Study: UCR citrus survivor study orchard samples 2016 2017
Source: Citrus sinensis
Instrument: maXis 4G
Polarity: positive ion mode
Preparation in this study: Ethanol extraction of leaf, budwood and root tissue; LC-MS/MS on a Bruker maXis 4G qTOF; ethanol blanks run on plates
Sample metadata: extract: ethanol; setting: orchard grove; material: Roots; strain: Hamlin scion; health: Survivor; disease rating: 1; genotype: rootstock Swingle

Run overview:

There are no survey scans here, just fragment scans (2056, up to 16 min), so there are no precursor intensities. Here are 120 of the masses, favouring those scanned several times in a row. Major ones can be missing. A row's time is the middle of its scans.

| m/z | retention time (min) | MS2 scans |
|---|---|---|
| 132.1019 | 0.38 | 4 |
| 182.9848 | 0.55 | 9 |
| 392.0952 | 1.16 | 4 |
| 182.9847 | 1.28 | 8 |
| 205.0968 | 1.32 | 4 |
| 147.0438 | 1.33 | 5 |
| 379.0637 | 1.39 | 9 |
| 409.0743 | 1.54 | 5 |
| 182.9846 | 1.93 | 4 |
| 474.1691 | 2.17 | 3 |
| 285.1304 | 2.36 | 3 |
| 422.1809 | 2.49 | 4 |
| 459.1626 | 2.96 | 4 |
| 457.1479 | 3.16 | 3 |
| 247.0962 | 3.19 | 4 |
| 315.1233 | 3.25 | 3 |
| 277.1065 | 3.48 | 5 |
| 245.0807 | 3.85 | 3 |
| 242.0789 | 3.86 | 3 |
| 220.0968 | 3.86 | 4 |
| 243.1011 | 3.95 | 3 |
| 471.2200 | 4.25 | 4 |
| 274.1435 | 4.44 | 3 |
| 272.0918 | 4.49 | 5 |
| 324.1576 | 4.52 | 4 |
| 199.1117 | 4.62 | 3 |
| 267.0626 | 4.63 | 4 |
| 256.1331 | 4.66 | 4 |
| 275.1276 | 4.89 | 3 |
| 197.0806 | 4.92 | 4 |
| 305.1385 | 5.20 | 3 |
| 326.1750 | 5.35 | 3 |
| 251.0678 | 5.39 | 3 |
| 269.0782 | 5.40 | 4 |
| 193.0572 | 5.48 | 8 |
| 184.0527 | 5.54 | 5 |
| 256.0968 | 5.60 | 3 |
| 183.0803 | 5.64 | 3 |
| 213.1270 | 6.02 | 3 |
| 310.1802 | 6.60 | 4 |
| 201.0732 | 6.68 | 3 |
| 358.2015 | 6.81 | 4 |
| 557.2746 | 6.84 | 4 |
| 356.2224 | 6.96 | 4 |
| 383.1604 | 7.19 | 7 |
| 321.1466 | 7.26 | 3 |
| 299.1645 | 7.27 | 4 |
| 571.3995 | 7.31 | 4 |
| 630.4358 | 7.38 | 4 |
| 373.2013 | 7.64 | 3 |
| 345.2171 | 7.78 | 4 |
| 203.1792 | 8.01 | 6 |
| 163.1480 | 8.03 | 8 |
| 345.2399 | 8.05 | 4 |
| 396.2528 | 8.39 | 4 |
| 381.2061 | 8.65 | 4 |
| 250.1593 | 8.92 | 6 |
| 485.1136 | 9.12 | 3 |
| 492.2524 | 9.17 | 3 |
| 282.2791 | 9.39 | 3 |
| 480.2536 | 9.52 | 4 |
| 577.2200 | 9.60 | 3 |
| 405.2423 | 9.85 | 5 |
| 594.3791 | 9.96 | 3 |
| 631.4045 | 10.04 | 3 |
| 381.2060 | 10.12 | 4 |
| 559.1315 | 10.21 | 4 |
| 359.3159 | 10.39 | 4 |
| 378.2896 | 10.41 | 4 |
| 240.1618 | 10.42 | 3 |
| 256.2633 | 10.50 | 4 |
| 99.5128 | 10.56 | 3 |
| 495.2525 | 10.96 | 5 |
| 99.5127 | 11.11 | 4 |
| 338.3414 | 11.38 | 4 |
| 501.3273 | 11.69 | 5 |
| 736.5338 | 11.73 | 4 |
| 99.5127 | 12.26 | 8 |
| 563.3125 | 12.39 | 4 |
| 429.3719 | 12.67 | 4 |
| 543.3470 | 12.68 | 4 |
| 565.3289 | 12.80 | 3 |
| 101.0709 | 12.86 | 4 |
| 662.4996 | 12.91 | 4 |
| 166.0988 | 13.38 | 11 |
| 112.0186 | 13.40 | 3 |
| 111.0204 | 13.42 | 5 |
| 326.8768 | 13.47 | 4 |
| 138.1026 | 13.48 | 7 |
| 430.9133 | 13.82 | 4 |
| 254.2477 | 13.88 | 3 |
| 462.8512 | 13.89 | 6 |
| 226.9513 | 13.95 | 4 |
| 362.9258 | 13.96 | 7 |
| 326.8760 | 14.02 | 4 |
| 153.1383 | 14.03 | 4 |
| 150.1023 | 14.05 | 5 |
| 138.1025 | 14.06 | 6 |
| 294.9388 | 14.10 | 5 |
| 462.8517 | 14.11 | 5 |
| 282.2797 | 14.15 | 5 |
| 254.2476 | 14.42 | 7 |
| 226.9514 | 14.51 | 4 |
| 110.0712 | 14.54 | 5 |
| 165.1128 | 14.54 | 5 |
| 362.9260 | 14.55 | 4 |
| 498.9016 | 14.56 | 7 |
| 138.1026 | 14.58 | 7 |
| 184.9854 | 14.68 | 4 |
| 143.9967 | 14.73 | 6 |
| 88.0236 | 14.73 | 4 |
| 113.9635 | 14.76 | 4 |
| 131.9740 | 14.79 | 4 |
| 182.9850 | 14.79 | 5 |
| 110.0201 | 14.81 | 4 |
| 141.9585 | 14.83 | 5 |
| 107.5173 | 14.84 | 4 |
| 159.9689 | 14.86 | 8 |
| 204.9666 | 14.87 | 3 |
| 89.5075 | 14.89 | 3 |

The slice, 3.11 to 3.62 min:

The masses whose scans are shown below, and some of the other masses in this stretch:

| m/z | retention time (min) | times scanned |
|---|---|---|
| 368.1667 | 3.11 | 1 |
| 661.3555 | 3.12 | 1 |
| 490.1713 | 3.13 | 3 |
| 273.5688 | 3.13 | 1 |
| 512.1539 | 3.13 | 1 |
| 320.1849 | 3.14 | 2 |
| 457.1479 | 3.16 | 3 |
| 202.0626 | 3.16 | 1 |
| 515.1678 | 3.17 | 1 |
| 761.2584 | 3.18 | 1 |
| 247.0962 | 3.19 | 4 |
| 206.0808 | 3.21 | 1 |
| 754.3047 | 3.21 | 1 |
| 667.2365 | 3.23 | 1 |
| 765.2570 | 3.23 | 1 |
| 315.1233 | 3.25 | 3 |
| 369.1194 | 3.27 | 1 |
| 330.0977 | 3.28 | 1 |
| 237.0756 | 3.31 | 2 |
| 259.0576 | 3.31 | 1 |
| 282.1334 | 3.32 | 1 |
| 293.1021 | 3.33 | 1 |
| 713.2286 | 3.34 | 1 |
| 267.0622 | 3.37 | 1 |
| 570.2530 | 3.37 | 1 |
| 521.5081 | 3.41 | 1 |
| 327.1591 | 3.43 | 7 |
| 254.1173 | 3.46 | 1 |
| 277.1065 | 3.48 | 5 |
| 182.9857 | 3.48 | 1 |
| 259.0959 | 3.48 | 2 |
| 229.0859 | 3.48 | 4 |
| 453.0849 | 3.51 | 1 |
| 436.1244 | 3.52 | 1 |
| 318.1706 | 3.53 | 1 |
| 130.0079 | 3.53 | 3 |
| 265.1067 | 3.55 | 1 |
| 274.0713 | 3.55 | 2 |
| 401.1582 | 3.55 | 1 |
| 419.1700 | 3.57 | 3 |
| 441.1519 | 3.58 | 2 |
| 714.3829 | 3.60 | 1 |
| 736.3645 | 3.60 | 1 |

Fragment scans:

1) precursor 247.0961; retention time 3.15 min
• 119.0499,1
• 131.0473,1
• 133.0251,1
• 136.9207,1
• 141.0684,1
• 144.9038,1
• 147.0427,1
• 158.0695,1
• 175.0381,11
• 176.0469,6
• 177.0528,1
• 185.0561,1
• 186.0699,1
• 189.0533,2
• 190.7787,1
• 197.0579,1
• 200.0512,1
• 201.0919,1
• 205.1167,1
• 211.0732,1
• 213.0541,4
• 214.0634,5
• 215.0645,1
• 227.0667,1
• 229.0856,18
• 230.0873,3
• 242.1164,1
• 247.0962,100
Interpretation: Tentative: Marmesin (C14H14O4, [M+H]+), CC(C)(O)C1Cc2cc3ccc(=O)oc3cc2O1, or a close isomer. Ambiguous: Aegelinol (CC1(C)Oc2cc3oc(=O)ccc3cc2CC1O) fits too. Compound class: Phenylpropanoids and polyketides > Coumarins and derivatives.
Assigned peaks: 247.0962: C14H15O4+ precursor; 229.0856: C14H13O3+ (H2O lost); 213.0541: C13H9O3+; 211.0732: C14H11O2+ (2 H2O lost); 201.0919: C13H13O2+ (CH2O2 lost); 197.0579: C13H9O2+; 189.0533: C11H9O3+ (C3H6O lost); 175.0381: C10H7O3+ (C4H8O lost); 147.0427: C9H7O2+ (C5H8O2 lost); 119.0499: C8H7O+ (C6H8O3 lost)

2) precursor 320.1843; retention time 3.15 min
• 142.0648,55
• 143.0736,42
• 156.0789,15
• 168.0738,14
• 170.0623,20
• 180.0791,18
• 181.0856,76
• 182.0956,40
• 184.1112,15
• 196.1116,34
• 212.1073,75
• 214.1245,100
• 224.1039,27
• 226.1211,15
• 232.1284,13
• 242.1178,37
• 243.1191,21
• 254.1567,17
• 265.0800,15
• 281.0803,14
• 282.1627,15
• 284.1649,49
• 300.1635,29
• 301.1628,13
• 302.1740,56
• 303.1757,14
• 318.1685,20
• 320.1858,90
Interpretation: Ion C18H26NO4+, likely [M+H]+ of C18H25NO4; structure open.

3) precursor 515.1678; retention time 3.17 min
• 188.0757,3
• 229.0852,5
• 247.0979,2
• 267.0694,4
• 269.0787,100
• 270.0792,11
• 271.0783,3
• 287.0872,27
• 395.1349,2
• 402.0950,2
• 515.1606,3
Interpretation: Appears at about the same time as scan 1, and the two masses fit one molecule, C14H14O4, as [M+H]+ there and [2M+Na]+ here. That would make the ion C28H28NaO8+.
Assigned peaks: 515.1606: C28H28NaO8+ precursor; 287.0872: C14H16NaO5+; 229.0852: C14H13O3+

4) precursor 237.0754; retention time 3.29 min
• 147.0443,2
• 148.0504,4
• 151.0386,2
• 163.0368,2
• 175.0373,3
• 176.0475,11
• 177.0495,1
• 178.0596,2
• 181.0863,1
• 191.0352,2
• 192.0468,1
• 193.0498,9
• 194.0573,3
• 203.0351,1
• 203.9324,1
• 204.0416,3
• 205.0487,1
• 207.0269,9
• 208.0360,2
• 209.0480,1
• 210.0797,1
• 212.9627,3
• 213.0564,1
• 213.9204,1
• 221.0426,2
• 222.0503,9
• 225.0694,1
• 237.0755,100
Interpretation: Composition C12H13O5+; not identified further.
Assigned peaks: 237.0755: C12H13O5+ precursor; 221.0426: C11H9O5+ (CH4 lost); 207.0269: C10H7O5+ (C2H6 lost); 205.0487: C11H9O4+ (CH4O lost); 203.0351: C11H7O4+; 193.0498: C10H9O4+ (C2H4O lost); 181.0863: C10H13O3+ (C2O2 lost); 175.0373: C10H7O3+ (C2H6O2 lost); 151.0386: C8H7O3+ (C4H6O2 lost); 147.0443: C9H7O2+ (C3H6O3 lost)

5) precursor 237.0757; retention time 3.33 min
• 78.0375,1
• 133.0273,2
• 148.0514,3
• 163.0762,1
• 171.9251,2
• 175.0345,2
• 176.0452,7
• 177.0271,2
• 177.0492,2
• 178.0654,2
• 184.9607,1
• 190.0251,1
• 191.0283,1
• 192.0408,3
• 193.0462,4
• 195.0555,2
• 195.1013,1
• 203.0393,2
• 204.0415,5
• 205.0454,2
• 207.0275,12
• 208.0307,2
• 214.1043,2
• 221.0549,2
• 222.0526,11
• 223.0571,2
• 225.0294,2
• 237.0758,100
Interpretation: Composition C12H13O5+; not identified further.
Assigned peaks: 237.0758: C12H13O5+ precursor; 207.0275: C10H7O5+ (C2H6 lost); 163.0762: C10H11O2+ (C2H2O3 lost); 133.0273: C8H5O2+ (C4H8O3 lost)
Ranked candidates for C12H12O5 [M+H]+: 6,7,8-trimethoxychromen-2-one, COc1cc2ccc(=O)oc2c(OC)c1OC: 21%; 5,7,8-Trimethoxycoumarin, COc1cc(OC)c2ccc(=O)oc2c1OC: 8%; 8-hydroxy-5,6-dimethoxy-3-methylisochromen-1-one, COc1cc(O)c2c(=O)oc(C)cc2c1OC: 6%; something else: 65%

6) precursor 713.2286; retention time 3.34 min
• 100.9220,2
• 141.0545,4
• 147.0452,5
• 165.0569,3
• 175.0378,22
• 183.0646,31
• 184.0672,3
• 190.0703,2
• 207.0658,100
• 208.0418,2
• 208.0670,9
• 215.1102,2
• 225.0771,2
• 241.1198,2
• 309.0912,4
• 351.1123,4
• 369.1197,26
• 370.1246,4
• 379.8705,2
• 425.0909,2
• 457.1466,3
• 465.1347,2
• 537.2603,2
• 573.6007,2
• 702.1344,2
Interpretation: Ion C32H41O18+, likely [M+H]+ of C32H40O18; structure open.
Assigned peaks: 369.1197: C17H21O9+; 351.1123: C10H23O13+; 207.0658: C11H11O4+; 183.0646: C9H11O4+; 175.0378: C10H7O3+; 147.0452: C9H7O2+

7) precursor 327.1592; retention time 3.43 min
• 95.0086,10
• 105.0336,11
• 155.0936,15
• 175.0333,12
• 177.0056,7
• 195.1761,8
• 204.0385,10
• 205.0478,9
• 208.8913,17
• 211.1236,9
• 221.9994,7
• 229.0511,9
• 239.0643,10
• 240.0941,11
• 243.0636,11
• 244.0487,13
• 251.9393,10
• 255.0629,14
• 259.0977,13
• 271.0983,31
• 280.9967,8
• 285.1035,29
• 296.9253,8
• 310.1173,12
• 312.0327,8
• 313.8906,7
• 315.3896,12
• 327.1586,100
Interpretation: Ion formula probably C20H23O4+.

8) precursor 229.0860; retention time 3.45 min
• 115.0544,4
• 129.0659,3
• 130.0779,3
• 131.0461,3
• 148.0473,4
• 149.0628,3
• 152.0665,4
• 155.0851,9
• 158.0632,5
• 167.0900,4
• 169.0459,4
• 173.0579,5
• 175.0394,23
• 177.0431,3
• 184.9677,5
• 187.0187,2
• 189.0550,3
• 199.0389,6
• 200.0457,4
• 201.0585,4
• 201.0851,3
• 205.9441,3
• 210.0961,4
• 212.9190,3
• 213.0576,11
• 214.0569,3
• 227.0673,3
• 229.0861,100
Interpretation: Composition C14H13O3+; not identified further.

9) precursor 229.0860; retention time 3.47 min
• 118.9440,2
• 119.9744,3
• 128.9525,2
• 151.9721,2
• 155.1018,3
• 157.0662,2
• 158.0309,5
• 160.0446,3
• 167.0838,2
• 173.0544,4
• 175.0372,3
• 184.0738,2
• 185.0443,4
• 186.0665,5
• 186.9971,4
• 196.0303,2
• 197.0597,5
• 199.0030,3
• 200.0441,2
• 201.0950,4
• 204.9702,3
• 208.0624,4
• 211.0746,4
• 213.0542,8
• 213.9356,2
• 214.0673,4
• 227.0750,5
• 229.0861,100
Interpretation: Composition C14H13O3+; not identified further.

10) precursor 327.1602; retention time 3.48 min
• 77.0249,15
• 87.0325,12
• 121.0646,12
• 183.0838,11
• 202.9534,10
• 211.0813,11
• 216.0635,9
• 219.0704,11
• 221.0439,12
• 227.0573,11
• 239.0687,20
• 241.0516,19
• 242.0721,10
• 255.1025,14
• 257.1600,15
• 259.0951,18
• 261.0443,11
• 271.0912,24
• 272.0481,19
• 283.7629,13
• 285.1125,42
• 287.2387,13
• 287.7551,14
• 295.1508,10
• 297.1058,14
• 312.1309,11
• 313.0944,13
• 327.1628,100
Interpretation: Mass differences fit C3H6 to 285.1125, C5H8 to 259.0951.

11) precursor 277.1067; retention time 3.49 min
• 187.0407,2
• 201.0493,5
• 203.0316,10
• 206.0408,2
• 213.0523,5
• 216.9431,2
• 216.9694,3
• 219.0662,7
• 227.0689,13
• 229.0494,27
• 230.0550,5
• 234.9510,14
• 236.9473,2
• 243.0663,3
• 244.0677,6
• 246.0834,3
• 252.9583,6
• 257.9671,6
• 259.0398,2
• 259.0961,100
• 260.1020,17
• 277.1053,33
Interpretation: Composition C15H17O5+; not identified further. Likely class: Coumarins and derivatives.
Assigned peaks: 277.1053: C15H17O5+ precursor; 259.0961: C15H15O4+ (H2O lost); 229.0494: C13H9O4+; 227.0689: C14H11O3+; 219.0662: C12H11O4+ (C3H6O lost); 213.0523: C13H9O3+; 203.0316: C11H7O4+ (C4H10O lost)

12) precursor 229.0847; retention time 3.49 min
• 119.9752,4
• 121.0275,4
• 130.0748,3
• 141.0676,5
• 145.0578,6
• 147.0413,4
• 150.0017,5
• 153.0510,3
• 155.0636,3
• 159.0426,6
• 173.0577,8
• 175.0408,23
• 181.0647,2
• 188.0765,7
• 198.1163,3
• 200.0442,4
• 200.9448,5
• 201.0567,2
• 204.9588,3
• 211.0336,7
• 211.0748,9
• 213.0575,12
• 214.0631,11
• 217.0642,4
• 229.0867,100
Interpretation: Composition C14H13O3+; not identified further.

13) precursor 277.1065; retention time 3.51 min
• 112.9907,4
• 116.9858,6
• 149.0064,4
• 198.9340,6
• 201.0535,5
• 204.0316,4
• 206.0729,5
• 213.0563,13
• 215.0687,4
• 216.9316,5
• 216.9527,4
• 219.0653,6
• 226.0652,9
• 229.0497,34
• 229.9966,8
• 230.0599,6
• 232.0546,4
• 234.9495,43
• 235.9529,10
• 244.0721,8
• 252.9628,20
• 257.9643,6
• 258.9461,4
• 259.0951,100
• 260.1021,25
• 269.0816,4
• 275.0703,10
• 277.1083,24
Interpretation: Ion C15H17O5+, likely [M+H]+ of C15H16O5; structure open.
Assigned peaks: 277.1083: C15H17O5+ precursor; 259.0951: C15H15O4+ (H2O lost); 229.0497: C13H9O4+; 219.0653: C12H11O4+ (C3H6O lost); 201.0535: C12H9O3+ (C3H8O2 lost)
Ranked candidates for C15H16O5 [M+H]+: Ascochitine, CCC(C)c1occ2c(O)c(C(=O)O)c(=O)cc-2c1C: 20%; 6-(1-hydroxypropyl)-5,8-dimethoxynaphthalene-1,4-dione, CCC(O)c1cc(OC)c2c(c1OC)C(=O)C=CC2=O: 4%; something else: 76%

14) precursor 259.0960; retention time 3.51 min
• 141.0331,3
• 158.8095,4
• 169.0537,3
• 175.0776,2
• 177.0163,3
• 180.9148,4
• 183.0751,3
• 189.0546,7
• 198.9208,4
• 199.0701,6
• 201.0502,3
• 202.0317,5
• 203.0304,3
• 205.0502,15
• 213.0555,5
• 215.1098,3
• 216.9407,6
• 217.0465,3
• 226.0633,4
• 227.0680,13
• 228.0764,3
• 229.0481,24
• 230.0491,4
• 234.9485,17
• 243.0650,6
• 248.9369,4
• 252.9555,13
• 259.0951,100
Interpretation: Composition C15H15O4+; not identified further.

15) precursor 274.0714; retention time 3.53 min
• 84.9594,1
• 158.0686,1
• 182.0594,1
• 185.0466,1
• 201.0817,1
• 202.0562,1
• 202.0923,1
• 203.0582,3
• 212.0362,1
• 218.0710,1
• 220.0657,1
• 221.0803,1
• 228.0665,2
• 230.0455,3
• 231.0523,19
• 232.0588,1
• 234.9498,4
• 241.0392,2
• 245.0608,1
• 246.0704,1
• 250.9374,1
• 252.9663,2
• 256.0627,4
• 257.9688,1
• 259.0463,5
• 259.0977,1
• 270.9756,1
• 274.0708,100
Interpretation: Ion C14H12NO5+, likely [M+H]+ of C14H11NO5; structure open.
Assigned peaks: 274.0708: C14H12NO5+ precursor; 232.0588: C12H10NO4+ (C2H2O lost); 230.0455: C12H8NO4+ (C2H4O lost); 228.0665: C13H10NO3+ (CH2O2 lost); 182.0594: C12H8NO+ (C2H4O4 lost)

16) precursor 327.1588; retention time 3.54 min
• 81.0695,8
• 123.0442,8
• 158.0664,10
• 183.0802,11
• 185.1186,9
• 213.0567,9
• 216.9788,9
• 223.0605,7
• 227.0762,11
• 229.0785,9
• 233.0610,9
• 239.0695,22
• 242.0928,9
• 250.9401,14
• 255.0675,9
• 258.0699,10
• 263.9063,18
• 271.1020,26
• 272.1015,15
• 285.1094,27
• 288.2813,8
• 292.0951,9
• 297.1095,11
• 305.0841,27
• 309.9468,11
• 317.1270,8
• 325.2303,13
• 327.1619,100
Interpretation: Mass differences fit C3H6 to 285.1094. Fragments with one fitting formula: 81.0695 C6H9+.

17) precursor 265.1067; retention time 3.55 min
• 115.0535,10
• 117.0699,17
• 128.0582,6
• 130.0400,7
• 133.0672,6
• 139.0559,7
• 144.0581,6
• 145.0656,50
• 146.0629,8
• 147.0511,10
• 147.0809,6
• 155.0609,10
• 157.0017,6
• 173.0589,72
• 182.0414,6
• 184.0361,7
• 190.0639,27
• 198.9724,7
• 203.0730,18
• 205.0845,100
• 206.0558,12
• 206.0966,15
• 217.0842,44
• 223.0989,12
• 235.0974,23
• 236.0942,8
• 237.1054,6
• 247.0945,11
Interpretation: Composition C14H17O5+; not identified further.
Assigned peaks: 247.0945: C14H15O4+ (H2O lost); 235.0974: C13H15O4+ (CH2O lost); 217.0842: C13H13O3+ (CH4O2 lost); 205.0845: C12H13O3+ (C2H4O2 lost); 173.0589: C11H9O2+ (C3H8O3 lost); 147.0809: C10H11O+ (C4H6O4 lost); 145.0656: C10H9O+ (C4H8O4 lost); 117.0699: C9H9+ (C5H8O5 lost); 115.0535: C9H7+ (C5H10O5 lost)

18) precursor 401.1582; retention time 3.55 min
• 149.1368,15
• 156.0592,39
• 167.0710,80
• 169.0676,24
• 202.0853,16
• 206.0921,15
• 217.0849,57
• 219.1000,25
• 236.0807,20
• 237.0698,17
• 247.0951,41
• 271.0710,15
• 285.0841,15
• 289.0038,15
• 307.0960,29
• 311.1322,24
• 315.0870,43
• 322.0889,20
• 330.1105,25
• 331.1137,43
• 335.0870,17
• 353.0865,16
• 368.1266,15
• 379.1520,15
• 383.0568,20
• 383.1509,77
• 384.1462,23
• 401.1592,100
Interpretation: Ion formula probably C22H25O7+.

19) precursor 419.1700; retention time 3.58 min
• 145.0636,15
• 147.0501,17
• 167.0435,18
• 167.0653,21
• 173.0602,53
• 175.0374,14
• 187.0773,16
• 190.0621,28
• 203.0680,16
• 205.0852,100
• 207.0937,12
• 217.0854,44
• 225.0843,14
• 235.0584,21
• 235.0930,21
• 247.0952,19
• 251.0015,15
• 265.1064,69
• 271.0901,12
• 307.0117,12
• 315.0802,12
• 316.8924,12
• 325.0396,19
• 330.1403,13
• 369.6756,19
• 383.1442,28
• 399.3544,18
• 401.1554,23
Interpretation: [M+H]+ of C22H26O8; best candidate, uncertain: syringaresinol, COc1cc(C2OCC3C(c4cc(OC)c(O)c(OC)c4)OCC23)cc(OC)c1O. Likely class: Furanoid lignans.
Assigned peaks: 401.1554: C22H25O7+ (H2O lost); 265.1064: C14H17O5+ (C8H10O3 lost); 247.0952: C14H15O4+ (C8H12O4 lost); 235.0584: C12H11O5+ (C10H16O3 lost); 217.0854: C13H13O3+; 205.0852: C12H13O3+; 203.0680: C12H11O3+; 175.0374: C10H7O3+; 173.0602: C11H9O2+; 145.0636: C10H9O+
Ranked candidates for C22H26O8 [M+H]+: syringaresinol, COc1cc(C2OCC3C(c4cc(OC)c(O)c(OC)c4)OCC23)cc(OC)c1O: 57%; something else: 43%

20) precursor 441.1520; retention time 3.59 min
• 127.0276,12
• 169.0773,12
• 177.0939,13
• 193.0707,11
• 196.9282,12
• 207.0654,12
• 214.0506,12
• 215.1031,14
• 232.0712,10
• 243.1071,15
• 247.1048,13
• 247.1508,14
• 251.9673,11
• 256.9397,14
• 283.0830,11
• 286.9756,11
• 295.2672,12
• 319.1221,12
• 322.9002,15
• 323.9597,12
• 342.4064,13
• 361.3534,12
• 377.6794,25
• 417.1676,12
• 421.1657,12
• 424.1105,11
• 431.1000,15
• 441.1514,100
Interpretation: Appears at about the same time as scan 19, and together they fit one molecule, C22H26O8, as [M+H]+ there and [M+Na]+ here. That would make the ion C22H26NaO8+.

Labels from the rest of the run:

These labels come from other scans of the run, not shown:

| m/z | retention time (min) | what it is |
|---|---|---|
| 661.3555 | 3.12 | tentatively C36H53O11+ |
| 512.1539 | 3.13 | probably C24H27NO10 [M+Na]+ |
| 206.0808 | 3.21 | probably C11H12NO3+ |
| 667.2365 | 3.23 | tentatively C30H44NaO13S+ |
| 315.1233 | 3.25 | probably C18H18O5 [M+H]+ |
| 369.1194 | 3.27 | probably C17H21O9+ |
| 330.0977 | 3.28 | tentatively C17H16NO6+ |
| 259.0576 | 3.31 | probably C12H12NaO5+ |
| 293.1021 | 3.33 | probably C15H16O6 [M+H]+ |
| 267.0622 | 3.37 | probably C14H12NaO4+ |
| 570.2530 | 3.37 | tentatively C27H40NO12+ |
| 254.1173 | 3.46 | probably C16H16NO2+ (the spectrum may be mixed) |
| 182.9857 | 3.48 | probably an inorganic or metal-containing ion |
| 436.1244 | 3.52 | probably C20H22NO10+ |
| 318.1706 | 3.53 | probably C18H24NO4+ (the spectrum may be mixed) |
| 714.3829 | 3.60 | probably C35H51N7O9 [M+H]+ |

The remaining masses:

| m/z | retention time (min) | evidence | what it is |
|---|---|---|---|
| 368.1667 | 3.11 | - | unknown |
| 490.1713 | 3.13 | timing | probably [M+H]+ of the molecule that gives 512.1539 (C24H27NO10) |
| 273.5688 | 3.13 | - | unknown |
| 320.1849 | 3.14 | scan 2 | probably C18H25NO4 [M+H]+ |
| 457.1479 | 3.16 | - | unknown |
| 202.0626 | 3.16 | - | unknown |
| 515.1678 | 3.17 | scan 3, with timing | probably [2M+Na]+ of the molecule that gives 247.0962 (tentatively Marmesin or an isomer) |
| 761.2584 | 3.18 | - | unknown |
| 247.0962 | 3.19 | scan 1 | tentatively Marmesin or an isomer, C14H14O4 [M+H]+ |
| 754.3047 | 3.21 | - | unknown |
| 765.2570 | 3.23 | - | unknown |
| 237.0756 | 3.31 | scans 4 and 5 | C12H13O5+ |
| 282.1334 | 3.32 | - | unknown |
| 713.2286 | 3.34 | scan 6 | probably C32H40O18 [M+H]+ |
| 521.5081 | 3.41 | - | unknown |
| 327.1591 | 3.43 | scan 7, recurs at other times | tentatively C20H23O4+ (perhaps background, or a peak's tail) |
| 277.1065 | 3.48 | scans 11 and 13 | probably C15H16O5 [M+H]+ |
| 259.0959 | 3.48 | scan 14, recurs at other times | probably C15H15O4+ (perhaps background, or a peak's tail) |
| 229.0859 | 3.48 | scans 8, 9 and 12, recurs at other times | probably C14H13O3+ (perhaps background, or a peak's tail) |
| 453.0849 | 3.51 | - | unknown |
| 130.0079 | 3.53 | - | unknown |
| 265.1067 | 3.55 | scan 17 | C14H17O5+ |
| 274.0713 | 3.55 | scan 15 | probably C14H11NO5 [M+H]+ |
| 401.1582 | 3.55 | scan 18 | tentatively C22H25O7+ |
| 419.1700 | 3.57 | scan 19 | tentatively syringaresinol, C22H26O8 [M+H]+ |
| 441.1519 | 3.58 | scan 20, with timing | probably [M+Na]+ of the molecule that gives 419.1700 (tentatively syringaresinol) |
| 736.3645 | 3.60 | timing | probably [M+Na]+ of the molecule that gives 714.3829 (C35H51N7O9) |

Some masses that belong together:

- At 3.13 min, 2 masses probably come from one molecule, C24H27NO10: 512.1539 [M+Na]+ and 490.1713 [M+H]+.
- At 3.19 min, 2 masses probably come from one molecule, tentatively Marmesin or an isomer (C14H14O4): 247.0962 [M+H]+ and 515.1678 [2M+Na]+.
- At 3.57 min, 2 masses probably come from one molecule, tentatively syringaresinol (C22H26O8): 419.1700 [M+H]+ and 441.1519 [M+Na]+.
- At 3.60 min, 2 masses probably come from one molecule, C35H51N7O9: 714.3829 [M+H]+ and 736.3645 [M+Na]+.